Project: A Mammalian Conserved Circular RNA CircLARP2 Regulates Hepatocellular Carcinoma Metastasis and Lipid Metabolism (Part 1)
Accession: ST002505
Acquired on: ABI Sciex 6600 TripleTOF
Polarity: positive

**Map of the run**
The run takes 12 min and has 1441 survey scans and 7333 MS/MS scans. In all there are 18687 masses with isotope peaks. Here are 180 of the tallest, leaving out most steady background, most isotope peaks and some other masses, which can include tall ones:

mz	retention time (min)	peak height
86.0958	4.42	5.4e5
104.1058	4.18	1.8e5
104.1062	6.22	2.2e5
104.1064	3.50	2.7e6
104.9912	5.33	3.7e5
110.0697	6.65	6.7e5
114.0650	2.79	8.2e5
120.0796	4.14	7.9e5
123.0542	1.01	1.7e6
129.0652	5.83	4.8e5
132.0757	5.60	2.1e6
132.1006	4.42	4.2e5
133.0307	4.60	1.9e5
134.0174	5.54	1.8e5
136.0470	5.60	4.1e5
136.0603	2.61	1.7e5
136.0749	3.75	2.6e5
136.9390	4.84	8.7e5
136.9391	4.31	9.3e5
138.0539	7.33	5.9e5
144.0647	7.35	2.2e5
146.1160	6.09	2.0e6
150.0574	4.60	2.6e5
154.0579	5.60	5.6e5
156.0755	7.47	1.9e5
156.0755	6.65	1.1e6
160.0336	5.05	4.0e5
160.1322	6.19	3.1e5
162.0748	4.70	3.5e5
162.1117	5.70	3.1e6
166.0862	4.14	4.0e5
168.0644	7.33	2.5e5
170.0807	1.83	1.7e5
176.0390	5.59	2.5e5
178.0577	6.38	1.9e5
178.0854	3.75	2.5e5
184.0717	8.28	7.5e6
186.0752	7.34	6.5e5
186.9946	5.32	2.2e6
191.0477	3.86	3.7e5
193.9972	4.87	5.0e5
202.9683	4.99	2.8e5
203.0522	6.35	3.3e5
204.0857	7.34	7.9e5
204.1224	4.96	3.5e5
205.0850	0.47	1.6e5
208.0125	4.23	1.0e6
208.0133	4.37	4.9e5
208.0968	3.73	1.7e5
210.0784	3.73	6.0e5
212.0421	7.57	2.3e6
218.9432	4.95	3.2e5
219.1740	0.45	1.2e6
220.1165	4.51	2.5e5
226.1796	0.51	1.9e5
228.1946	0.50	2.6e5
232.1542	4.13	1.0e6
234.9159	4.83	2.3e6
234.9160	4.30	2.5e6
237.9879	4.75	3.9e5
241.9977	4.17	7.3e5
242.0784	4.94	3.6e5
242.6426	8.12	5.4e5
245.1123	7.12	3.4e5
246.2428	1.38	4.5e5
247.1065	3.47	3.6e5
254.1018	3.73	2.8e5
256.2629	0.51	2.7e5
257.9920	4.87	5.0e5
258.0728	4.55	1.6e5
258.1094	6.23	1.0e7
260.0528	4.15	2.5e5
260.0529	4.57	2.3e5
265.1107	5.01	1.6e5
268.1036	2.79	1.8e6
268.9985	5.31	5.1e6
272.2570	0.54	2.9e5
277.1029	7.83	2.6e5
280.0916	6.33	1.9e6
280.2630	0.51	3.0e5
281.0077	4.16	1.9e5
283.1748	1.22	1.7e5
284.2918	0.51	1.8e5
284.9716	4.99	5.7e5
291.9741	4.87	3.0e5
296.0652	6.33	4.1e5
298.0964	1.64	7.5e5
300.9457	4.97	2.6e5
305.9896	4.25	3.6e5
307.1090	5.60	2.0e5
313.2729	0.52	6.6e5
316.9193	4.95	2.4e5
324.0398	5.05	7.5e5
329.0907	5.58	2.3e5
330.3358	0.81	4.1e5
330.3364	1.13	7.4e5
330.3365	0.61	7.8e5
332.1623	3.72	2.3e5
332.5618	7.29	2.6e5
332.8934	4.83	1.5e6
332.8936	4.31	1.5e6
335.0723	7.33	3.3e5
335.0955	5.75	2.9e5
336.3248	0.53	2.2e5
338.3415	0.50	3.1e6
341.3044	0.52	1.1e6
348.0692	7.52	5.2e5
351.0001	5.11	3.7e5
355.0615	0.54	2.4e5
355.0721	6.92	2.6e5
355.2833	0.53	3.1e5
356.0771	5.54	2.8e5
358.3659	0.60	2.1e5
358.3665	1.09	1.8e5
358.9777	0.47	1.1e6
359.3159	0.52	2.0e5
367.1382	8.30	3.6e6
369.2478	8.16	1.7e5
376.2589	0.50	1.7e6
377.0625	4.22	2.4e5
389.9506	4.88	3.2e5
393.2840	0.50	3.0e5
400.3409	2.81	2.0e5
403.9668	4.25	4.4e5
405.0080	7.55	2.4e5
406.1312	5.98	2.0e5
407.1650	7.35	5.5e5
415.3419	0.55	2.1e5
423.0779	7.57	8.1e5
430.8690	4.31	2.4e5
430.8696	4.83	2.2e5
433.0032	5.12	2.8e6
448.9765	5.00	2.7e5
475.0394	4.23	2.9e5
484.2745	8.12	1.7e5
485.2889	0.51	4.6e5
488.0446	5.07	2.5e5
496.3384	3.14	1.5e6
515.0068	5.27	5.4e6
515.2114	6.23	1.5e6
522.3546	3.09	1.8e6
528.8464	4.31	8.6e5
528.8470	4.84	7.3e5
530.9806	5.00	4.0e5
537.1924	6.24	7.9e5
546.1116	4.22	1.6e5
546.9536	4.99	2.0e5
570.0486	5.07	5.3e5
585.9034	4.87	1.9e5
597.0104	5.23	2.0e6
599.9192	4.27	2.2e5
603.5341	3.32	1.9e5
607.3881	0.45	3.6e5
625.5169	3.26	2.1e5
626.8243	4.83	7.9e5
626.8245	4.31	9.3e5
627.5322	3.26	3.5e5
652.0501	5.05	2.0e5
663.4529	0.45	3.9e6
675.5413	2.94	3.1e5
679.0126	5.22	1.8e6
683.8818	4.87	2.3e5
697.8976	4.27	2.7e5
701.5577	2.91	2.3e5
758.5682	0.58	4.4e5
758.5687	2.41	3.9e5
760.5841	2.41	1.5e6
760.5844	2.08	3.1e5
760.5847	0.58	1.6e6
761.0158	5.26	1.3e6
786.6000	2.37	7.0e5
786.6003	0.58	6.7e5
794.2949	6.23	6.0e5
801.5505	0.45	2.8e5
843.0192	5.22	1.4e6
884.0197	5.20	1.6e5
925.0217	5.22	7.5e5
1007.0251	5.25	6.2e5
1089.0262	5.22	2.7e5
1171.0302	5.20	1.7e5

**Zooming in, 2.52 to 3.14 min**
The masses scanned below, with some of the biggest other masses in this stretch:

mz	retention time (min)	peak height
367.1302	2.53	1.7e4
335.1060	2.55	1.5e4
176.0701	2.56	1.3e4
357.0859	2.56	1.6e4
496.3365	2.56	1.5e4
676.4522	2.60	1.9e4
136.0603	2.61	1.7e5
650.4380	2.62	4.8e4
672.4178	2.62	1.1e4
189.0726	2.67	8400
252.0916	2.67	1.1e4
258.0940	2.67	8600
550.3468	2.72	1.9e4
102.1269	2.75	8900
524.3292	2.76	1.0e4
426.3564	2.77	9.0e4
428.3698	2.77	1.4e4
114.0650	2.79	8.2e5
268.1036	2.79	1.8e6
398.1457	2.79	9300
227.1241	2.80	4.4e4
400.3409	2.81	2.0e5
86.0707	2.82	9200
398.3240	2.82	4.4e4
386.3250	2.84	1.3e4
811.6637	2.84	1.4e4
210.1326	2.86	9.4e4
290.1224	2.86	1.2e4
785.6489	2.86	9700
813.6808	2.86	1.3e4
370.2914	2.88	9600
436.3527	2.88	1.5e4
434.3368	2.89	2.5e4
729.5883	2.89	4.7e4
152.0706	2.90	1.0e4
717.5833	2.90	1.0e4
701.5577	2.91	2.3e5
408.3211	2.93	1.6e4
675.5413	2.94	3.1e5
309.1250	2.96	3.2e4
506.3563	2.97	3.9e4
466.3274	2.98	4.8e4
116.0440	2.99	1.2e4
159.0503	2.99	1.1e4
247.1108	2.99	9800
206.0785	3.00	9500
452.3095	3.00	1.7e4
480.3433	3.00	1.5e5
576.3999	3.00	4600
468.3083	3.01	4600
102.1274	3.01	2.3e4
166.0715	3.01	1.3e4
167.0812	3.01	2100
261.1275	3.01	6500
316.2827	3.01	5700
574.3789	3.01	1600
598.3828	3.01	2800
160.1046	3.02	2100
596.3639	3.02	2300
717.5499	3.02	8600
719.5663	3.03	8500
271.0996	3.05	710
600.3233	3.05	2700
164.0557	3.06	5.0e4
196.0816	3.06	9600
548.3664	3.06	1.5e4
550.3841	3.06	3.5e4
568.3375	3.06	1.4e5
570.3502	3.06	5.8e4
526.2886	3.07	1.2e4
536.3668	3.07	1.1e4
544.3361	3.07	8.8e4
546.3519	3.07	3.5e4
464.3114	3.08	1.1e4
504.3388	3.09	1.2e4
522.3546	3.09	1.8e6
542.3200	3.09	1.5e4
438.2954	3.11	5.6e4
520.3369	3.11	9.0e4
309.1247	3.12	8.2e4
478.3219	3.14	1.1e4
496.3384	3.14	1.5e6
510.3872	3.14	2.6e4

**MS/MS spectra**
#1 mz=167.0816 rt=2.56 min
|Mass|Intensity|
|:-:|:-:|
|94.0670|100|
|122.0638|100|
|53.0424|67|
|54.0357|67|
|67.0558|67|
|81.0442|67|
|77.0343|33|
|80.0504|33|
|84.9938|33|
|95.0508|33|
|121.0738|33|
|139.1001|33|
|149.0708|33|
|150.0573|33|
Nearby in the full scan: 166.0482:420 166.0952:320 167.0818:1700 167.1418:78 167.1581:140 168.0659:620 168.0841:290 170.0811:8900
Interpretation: Tentative composition C8H11N2O2+. Much of the strong signal is not assigned to this ion.

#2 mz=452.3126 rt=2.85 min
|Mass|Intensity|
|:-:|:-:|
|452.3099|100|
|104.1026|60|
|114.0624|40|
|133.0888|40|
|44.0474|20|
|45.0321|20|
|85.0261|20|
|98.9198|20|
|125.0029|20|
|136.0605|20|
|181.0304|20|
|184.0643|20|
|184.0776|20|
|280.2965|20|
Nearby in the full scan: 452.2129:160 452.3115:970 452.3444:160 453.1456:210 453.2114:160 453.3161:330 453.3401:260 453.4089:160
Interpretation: Tentative composition C22H47NO6P+. A better scan would help confirm this.

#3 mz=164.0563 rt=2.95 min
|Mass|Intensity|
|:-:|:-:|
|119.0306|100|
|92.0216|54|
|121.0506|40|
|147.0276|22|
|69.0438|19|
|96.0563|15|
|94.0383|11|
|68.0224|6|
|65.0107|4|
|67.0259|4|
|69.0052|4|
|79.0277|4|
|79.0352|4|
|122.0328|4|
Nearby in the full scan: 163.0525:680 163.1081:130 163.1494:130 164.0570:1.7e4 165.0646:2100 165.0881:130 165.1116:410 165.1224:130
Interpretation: Tentative composition C6H6N5O+. A better scan would help confirm this. Much of the strong signal is not assigned to this ion.

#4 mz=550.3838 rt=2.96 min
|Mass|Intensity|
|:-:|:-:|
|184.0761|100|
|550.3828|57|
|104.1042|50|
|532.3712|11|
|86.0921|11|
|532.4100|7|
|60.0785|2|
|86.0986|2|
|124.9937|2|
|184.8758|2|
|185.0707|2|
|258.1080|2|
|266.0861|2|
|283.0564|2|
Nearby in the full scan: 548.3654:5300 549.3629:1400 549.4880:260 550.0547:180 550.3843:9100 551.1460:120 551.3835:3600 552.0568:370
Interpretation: [M+H]+ of LPC 20:1, C28H56NO7P. A better scan would help confirm this. (p = 0.93).
Assigned peaks:
- 184.0761 = C12H10NO+
- 532.3712 = C28H55NO6P+ (loss of H2O)
- 550.3828 = precursor

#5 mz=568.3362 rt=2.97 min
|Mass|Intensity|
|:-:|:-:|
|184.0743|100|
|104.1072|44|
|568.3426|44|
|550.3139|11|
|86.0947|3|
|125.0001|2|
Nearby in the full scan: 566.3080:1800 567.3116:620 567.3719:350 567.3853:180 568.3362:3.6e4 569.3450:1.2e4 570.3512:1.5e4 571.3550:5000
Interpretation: Composition C28H52NNaO7P+; not identified further. (p = 0.98). Likely class: Glycerophospholipids. This ion alone may not settle the call.
Assigned peaks:
- 104.1072 = C5H14NO+
- 568.3426 = precursor

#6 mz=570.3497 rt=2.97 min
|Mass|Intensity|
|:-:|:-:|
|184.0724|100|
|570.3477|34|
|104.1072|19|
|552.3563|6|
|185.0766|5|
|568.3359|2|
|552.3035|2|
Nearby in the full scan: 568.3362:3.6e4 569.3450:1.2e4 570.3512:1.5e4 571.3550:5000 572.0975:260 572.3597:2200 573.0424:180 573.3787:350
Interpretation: Tentatively the lipid LPC 22:6 (C30H50NO7P, [M+H]+). The selected precursor is its M+2 isotope peak. (p = 0.69)

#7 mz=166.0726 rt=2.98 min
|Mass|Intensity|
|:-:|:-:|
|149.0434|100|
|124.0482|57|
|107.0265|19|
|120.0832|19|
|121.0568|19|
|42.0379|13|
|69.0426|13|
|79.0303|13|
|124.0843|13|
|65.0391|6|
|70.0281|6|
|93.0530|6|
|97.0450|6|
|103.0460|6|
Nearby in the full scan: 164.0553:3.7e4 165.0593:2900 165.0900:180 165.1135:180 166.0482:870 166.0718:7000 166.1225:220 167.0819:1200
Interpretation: C6H8N5O+; most likely C6H7N5O as [M+H]+. No structure assigned. Much of the strong signal is not assigned to this ion.

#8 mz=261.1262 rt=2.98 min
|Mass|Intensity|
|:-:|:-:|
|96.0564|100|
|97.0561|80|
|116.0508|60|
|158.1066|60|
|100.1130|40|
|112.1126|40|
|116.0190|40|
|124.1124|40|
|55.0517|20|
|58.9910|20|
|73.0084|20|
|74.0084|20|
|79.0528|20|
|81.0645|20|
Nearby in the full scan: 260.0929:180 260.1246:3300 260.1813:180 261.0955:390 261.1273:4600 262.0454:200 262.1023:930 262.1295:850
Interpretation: Neutral losses: C6H12O6 to 81.0645. Fragments with one fitting formula: 124.1124 C8H14N+, 112.1126 C7H14N+, 100.1130 C6H14N+.

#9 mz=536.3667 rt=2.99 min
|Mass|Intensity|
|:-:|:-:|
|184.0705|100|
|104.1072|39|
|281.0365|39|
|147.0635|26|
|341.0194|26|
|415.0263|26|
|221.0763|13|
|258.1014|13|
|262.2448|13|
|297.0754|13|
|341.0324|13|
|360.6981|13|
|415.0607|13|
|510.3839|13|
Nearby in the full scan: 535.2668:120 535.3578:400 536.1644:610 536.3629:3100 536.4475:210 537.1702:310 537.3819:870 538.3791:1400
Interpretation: Tentative composition C27H55NO7P+.

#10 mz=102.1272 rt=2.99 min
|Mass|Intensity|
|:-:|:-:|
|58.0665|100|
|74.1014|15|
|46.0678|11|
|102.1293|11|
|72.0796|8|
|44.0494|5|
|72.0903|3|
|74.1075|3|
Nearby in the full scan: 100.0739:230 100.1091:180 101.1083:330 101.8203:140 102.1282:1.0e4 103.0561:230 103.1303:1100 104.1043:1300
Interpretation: C6H16N+; most likely C6H15N as [M+H]+. No structure assigned. (p = 0.71). Likely class: Organonitrogen compounds. A better scan would help confirm this.
Assigned peaks:
- 44.0494 = C2H6N+ (loss of C4H10)
- 58.0665 = C3H8N+ (loss of C3H8)
- 72.0796 = C4H10N+ (loss of C2H6)

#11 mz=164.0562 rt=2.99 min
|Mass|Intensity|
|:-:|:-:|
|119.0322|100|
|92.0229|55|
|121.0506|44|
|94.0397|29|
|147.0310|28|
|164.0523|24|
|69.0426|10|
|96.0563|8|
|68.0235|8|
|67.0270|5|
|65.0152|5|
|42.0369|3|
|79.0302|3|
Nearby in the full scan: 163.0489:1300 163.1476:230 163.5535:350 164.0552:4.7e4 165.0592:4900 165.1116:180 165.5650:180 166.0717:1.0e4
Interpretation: Pterin, Nc1nc(O)c2nccnc2n1; C6H5N5O, [M+H]+. No standard was run. (p = 0.91). Likely class: Pteridines and derivatives.
Candidates for C6H5N5O [M+H]+, with the chance of each:
- Pterin, Nc1nc(O)c2nccnc2n1 0.91
- 2-imino-8-methylpurin-6-one, CC1=NC2=NC(N)=NC(=O)C2=N1 0.03
- other 0.06
Assigned peaks:
- 92.0229 = C4H2N3+ (loss of C2H4N2O)
- 94.0397 = C4H4N3+ (loss of C2H2N2O)
- 96.0563 = C4H6N3+ (loss of C2N2O)
- 121.0506 = C5H5N4+ (loss of HNCO)

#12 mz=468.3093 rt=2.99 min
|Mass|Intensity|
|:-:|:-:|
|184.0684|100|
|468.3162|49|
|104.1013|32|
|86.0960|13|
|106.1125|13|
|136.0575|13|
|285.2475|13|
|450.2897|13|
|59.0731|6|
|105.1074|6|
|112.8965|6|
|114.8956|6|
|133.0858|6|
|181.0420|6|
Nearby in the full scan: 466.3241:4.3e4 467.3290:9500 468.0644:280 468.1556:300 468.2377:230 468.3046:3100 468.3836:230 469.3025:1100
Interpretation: Composition C22H47NO7P+; not identified further. Much of the strong signal is not assigned to this ion.

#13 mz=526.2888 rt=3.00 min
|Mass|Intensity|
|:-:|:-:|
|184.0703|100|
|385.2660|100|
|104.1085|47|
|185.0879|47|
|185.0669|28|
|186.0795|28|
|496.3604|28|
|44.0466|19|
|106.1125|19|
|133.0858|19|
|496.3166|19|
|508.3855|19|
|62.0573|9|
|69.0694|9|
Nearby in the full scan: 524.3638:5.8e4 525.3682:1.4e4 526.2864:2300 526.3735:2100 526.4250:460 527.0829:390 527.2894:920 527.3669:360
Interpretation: Tentative composition C27H45NO7P+. A better scan would help confirm this. The spectrum may be mixed.

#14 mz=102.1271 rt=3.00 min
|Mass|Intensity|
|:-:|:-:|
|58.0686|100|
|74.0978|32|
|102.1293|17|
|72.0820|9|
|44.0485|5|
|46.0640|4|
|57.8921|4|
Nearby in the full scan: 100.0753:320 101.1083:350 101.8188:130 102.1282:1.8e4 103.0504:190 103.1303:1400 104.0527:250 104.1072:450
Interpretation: Composition C6H16N+; not identified further. Much of the strong signal is not assigned to this ion.

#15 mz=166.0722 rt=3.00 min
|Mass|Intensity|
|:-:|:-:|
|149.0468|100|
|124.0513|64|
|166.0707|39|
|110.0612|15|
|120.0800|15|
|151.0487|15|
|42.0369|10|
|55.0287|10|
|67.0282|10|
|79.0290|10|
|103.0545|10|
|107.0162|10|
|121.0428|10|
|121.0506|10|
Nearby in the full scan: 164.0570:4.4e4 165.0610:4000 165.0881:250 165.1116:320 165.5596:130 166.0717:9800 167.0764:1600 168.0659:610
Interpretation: Composition C6H8N5O+; not identified further. May be an in-source fragment. (p = 0.93).
Assigned peaks:
- 55.0287 = C2H3N2+
- 67.0282 = C3H3N2+ (loss of C3H5N3O)
- 79.0290 = C4H3N2+ (loss of C2H5N3O)
- 121.0506 = C5H5N4+ (loss of CH3NO)
- 124.0513 = C5H6N3O+ (loss of CH2N2)
- 149.0468 = C6H5N4O+ (loss of NH3)
- 166.0707 = precursor

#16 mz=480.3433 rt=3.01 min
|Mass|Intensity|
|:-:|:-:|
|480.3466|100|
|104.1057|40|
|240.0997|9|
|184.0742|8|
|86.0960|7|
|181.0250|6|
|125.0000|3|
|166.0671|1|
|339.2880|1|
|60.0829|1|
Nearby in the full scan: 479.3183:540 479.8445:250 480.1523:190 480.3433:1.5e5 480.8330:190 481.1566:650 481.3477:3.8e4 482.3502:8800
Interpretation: Composition C24H51NO6P+; not identified further. (p = 1.00). Likely class: Glycerophospholipids.
Assigned peaks:
- 86.0960 = C5H12N+
- 104.1057 = C5H14NO+
- 125.0000 = C2H6O4P+
- 181.0250 = C5H10O5P+
- 480.3466 = precursor

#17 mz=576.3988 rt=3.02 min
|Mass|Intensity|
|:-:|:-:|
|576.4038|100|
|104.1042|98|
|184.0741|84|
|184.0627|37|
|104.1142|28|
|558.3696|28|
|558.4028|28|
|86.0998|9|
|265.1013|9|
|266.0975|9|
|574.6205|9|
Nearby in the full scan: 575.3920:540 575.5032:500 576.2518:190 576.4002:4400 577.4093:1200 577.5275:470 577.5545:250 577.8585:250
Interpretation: Tentative composition C30H59NO7P+.

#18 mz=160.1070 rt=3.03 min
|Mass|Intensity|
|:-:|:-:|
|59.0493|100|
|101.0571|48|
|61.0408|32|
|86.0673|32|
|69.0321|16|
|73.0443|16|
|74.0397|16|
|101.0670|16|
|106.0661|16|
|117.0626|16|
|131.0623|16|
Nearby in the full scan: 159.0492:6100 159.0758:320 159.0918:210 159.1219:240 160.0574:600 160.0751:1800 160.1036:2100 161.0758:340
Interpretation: Fragments with one fitting formula: 59.0493 C3H7O+.

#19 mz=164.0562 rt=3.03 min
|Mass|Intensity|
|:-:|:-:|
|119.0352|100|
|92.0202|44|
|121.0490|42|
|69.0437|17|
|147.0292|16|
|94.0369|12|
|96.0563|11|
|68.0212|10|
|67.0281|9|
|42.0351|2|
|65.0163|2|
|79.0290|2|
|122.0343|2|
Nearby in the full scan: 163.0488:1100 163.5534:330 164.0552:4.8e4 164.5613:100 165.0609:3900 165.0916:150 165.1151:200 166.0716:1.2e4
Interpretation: [M+H]+ of C6H5N5O; best candidate, uncertain: Pterin, Nc1nc(O)c2nccnc2n1. A better scan would help confirm this. (p = 0.59).
Candidates for C6H5N5O [M+H]+, with the chance of each:
- Pterin, Nc1nc(O)c2nccnc2n1 0.59
- 7H-purine-6-carboxamide, NC(=O)c1ncnc2nc[nH]c12 0.03
- other 0.38
Assigned peaks:
- 67.0281 = C3H3N2+ (loss of C3H3N3O)
- 69.0437 = C3H5N2+ (loss of C3HN3O)
- 96.0563 = C4H6N3+ (loss of C2N2O)
- 119.0352 = C5H3N4+ (loss of CH3NO)

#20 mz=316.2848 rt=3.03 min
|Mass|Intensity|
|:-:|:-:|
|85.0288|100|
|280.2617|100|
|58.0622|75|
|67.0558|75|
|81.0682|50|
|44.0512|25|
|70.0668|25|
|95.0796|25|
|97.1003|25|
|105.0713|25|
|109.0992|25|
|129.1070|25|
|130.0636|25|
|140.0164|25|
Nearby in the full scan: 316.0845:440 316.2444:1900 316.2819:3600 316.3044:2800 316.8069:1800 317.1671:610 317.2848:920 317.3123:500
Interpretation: Tentative composition C18H38NO3+. A better scan would help confirm this. Much of the strong signal is not assigned to this ion. The spectrum may be mixed.

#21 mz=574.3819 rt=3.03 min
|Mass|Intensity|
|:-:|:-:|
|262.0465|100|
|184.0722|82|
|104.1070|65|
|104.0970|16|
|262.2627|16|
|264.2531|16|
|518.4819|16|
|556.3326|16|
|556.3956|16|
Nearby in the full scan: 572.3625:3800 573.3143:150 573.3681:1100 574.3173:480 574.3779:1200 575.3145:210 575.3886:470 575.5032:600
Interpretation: Composition C28H58NNaO7P+; not identified further. This ion alone may not settle the call.

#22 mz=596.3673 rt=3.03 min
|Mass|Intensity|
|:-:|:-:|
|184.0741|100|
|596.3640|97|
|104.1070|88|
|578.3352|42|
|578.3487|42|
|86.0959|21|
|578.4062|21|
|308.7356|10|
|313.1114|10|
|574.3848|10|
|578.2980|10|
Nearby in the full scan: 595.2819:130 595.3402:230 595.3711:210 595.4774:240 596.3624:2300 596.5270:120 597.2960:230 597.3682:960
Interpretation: lysophosphatidylcholine; LPC 24:6; C32H54NO7P; [M+H]+.
Assigned peaks:
- 86.0959 = C5H12N+
- 104.1070 = C5H14NO+
- 596.3640 = precursor

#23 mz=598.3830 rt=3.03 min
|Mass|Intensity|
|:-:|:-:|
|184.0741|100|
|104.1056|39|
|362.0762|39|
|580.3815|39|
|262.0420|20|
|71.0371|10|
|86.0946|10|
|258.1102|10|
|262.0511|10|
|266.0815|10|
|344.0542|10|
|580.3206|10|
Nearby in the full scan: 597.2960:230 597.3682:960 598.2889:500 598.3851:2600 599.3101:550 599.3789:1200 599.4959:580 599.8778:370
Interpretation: lysophosphatidylcholine; LPC 24:5; C32H56NO7P; [M+H]+.
Assigned peaks:
- 104.1056 = C5H14NO+
- 266.0815 = C16H12NO3+

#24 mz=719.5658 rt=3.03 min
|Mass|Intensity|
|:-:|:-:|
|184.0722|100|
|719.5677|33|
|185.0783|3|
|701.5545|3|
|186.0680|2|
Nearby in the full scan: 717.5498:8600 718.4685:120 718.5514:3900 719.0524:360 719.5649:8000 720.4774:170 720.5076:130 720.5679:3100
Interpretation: C39H80N2O7P+; most likely C39H79N2O7P as [M+H]+. No structure assigned. (p = 0.91).
Assigned peaks:
- 184.0722 = C5H15NO4P+
- 719.5677 = precursor

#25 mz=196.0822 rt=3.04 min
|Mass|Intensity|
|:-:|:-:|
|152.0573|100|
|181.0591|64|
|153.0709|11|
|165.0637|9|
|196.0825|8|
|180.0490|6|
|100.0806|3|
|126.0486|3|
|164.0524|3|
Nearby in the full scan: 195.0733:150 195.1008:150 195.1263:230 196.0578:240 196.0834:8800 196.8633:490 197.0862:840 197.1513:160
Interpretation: C7H10N5O2+; most likely C7H9N5O2 as [M+H]+. No structure assigned. (p = 0.76).
Assigned peaks:
- 152.0573 = C5H6N5O+ (loss of C2H4O)
- 196.0825 = precursor

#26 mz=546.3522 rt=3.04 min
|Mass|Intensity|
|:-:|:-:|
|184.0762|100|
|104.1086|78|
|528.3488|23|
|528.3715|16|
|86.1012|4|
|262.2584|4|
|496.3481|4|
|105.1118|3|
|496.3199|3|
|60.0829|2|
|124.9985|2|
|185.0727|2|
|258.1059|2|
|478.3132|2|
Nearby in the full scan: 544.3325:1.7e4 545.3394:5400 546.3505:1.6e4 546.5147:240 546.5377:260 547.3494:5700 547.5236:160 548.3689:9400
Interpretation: LPC 20:3, C28H52NO7P, [M+H]+ (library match). Compound class: lysophosphatidylcholine.
Assigned peaks:
- 124.9985 = C2H6O4P+
- 184.0762 = C12H10NO+
- 528.3488 = C28H51NO6P+ (loss of H2O)

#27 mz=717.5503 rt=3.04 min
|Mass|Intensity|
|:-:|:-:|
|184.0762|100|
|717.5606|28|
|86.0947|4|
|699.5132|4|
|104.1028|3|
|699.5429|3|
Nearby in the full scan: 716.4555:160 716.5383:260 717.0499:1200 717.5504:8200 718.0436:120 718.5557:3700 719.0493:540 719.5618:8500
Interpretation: C39H78N2O7P+; most likely C39H77N2O7P as [M+H]+. No structure assigned. (p = 0.89).
Assigned peaks:
- 184.0762 = C12H10NO+
- 717.5606 = precursor

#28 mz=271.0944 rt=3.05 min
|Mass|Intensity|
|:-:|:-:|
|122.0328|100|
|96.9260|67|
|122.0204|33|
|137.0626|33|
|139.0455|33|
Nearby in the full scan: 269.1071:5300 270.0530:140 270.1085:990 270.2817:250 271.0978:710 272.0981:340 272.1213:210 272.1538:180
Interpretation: C11H15N2O6+; most likely C11H14N2O6 as [M+H]+. No structure assigned. A better scan would help confirm this. (p = 0.79)

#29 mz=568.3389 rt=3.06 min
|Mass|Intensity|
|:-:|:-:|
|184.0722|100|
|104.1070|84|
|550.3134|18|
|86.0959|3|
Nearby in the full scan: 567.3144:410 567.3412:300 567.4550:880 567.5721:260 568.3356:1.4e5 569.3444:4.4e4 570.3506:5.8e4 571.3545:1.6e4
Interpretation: Comes out with scan 26, and together they fit one molecule, C28H52NO7P, as [M+H]+ there and [M+Na]+ here. The ion is then C28H52NNaO7P+.
Assigned peaks:
- 104.1070 = C5H14NO+

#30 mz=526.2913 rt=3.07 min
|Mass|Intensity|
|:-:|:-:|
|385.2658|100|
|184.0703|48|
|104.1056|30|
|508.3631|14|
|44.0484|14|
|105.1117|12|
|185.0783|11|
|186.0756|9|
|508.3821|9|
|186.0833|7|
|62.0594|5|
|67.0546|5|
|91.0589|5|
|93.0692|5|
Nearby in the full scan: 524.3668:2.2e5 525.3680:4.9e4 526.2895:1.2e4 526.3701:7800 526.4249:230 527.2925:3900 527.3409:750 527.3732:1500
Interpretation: Composition C27H45NO7P+; not identified further. (p = 0.96). Likely class: Glycerophospholipids.
Assigned peaks:
- 44.0484 = C2H6N+
- 62.0594 = C2H8NO+
- 67.0546 = C5H7+
- 93.0692 = C7H9+
- 104.1056 = C5H14NO+

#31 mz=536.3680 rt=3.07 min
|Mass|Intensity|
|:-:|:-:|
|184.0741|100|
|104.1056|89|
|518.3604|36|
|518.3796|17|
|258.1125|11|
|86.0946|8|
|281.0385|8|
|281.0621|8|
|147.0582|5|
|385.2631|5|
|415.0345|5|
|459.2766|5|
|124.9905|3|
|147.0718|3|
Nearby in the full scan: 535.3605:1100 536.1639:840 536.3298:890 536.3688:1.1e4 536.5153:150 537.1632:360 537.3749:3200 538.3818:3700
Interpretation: Lipid: LPC 19:1 (C27H54NO7P, [M+H]+).
Assigned peaks:
- 104.1056 = C5H14NO+
- 518.3604 = C27H53NO6P+ (loss of H2O)

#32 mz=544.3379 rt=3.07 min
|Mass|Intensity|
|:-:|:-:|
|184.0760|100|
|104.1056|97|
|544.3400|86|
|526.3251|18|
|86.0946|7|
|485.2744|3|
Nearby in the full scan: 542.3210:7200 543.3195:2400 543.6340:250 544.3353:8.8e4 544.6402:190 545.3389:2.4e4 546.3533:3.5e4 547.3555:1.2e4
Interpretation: Composition C26H52NNaO7P+; not identified further. (p = 0.98). Likely class: Glycerophospholipids. This ion alone may not settle the call.
Assigned peaks:
- 104.1056 = C5H14NO+
- 184.0760 = C12H10NO+
- 526.3251 = C26H50NNaO6P+ (loss of H2O)
- 544.3400 = precursor

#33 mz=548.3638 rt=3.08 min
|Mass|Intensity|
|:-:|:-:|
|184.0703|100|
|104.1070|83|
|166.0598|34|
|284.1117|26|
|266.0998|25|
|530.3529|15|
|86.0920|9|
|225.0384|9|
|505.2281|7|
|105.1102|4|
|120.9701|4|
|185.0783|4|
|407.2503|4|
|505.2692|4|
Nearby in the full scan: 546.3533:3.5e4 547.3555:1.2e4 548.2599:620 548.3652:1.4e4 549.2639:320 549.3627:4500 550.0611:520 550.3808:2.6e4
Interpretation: Neutral losses: H2O to 530.3529. Fragments with one fitting formula: 104.1070 C5H14NO+.

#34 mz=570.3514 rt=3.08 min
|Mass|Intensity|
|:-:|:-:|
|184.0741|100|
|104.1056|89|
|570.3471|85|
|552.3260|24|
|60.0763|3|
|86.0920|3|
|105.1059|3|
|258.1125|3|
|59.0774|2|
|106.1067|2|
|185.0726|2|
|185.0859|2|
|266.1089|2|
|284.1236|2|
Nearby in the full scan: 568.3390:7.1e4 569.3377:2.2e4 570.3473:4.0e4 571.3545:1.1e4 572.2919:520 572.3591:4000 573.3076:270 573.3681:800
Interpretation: LPC 22:5, C30H52NO7P, [M+H]+; lysophosphatidylcholine by its class-specific fragments.
Assigned peaks:
- 104.1056 = C5H14NO+

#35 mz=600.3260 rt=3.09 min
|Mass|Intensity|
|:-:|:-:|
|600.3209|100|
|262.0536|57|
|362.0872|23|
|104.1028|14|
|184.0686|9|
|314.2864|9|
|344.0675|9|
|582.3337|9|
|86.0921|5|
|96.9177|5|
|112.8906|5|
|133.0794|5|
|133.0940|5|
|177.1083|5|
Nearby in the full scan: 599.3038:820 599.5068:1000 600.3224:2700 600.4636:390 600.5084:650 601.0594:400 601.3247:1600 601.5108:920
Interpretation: Tentative composition C28H52NNaO9P+. This ion alone may not settle the call.

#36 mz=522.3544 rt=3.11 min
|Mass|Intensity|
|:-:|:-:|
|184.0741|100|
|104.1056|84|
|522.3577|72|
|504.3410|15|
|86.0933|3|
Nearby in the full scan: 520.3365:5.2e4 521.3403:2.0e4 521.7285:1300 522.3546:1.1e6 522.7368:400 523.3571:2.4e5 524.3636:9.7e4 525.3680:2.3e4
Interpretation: [M+H]+ of LPC 18:1, C26H52NO7P (rule-based lipid annotation).
Assigned peaks:
- 104.1056 = C5H14NO+
- 504.3410 = C26H51NO6P+ (loss of H2O)
- 522.3577 = precursor

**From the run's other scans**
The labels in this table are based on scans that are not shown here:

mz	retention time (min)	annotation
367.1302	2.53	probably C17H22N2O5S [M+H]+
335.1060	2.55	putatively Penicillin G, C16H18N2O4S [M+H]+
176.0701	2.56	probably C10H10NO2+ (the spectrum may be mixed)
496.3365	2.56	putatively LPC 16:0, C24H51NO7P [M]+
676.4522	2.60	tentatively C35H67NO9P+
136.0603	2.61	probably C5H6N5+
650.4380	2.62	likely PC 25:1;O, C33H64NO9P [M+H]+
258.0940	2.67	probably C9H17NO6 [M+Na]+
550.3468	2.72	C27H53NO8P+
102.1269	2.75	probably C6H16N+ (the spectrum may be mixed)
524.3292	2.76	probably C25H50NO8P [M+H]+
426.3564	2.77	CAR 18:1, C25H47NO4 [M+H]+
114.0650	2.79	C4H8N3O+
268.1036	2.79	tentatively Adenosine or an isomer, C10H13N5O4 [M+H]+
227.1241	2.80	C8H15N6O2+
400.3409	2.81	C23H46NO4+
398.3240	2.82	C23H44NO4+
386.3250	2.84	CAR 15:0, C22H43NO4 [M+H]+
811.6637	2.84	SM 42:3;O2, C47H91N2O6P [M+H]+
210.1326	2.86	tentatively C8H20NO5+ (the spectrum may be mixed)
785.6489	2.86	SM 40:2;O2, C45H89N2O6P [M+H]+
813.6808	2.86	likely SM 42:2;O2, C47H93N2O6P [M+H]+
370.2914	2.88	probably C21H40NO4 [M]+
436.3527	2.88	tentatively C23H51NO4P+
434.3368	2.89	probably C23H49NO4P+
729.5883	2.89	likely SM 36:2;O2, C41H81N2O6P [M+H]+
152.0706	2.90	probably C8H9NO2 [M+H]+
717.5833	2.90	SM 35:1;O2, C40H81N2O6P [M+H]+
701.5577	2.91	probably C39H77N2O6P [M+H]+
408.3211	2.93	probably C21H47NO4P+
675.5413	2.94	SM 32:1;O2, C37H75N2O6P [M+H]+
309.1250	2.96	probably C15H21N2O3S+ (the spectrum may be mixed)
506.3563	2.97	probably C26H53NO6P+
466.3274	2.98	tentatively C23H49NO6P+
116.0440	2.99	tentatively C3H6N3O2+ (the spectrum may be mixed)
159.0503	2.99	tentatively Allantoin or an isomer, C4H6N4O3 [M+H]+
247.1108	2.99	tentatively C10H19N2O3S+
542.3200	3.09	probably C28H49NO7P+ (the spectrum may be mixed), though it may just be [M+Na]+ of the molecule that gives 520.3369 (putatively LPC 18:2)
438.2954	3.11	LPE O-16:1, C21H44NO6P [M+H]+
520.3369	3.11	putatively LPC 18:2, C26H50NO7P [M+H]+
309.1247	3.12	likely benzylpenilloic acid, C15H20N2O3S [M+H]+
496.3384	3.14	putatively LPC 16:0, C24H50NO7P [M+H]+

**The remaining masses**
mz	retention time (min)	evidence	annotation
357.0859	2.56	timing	probably [M+Na]+ of the molecule that gives 335.1060 (putatively Penicillin G)
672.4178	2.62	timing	probably [M+Na]+ of the molecule that gives 650.4380 (likely PC 25:1;O)
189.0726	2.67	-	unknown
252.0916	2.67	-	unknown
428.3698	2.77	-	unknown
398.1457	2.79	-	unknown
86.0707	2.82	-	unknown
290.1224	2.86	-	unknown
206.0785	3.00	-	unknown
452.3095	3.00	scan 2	tentatively C22H47NO6P+
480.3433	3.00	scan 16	C24H51NO6P+
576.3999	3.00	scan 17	tentatively C30H59NO7P+
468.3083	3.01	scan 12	probably C22H47NO7P+ (the spectrum may be mixed)
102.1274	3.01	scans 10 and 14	probably C6H15N [M+H]+
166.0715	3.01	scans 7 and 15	probably C6H7N5O [M+H]+ (the spectrum may be mixed)
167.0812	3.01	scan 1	tentatively C8H11N2O2+ (the spectrum may be mixed)
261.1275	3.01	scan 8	unknown
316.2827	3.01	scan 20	tentatively C18H38NO3+ (the spectrum may be mixed)
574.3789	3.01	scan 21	probably C28H58NNaO7P+
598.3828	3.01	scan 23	LPC 24:5, C32H56NO7P [M+H]+
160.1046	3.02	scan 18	unknown
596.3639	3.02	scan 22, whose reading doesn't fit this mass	unknown
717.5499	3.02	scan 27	probably C39H77N2O7P [M+H]+
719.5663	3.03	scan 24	probably C39H79N2O7P [M+H]+
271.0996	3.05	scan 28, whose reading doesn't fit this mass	unknown
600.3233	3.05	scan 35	tentatively C28H52NNaO9P+
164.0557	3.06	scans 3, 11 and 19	Pterin, C6H5N5O [M+H]+
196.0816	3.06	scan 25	probably C7H9N5O2 [M+H]+
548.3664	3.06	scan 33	unknown
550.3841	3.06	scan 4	likely LPC 20:1, C28H56NO7P [M+H]+
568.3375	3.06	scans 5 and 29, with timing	probably [M+Na]+ of the molecule that gives 546.3519 (putatively LPC 20:3)
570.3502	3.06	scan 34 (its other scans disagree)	LPC 22:5, C30H52NO7P [M+H]+
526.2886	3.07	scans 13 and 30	tentatively C27H45NO7P+ (the spectrum may be mixed)
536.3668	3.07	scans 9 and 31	LPC 19:1, C27H54NO7P [M+H]+
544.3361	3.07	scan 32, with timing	probably [M+Na]+ of the molecule that gives 522.3546 (LPC 18:1)
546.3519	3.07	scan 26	putatively LPC 20:3, C28H52NO7P [M+H]+
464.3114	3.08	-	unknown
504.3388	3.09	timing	probably an in-source fragment of the molecule that gives 522.3546 (LPC 18:1)
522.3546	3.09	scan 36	LPC 18:1, C26H52NO7P [M+H]+
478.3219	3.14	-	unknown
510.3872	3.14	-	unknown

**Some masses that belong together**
- At 2.55 min, 2 masses probably come from one molecule, putatively Penicillin G (C16H18N2O4S): 335.1060 [M+H]+ and 357.0859 [M+Na]+.
- At 2.62 min, 2 masses probably come from one molecule, likely PC 25:1;O (C33H64NO9P): 650.4380 [M+H]+ and 672.4178 [M+Na]+.
- At 3.07 min, 2 masses probably come from one molecule, putatively LPC 20:3 (C28H52NO7P): 546.3519 [M+H]+ and 568.3375 [M+Na]+.
- At 3.09 min, 3 masses probably come from one molecule, LPC 18:1 (C26H52NO7P): 522.3546 [M+H]+, 544.3361 [M+Na]+ and 504.3388 fragment.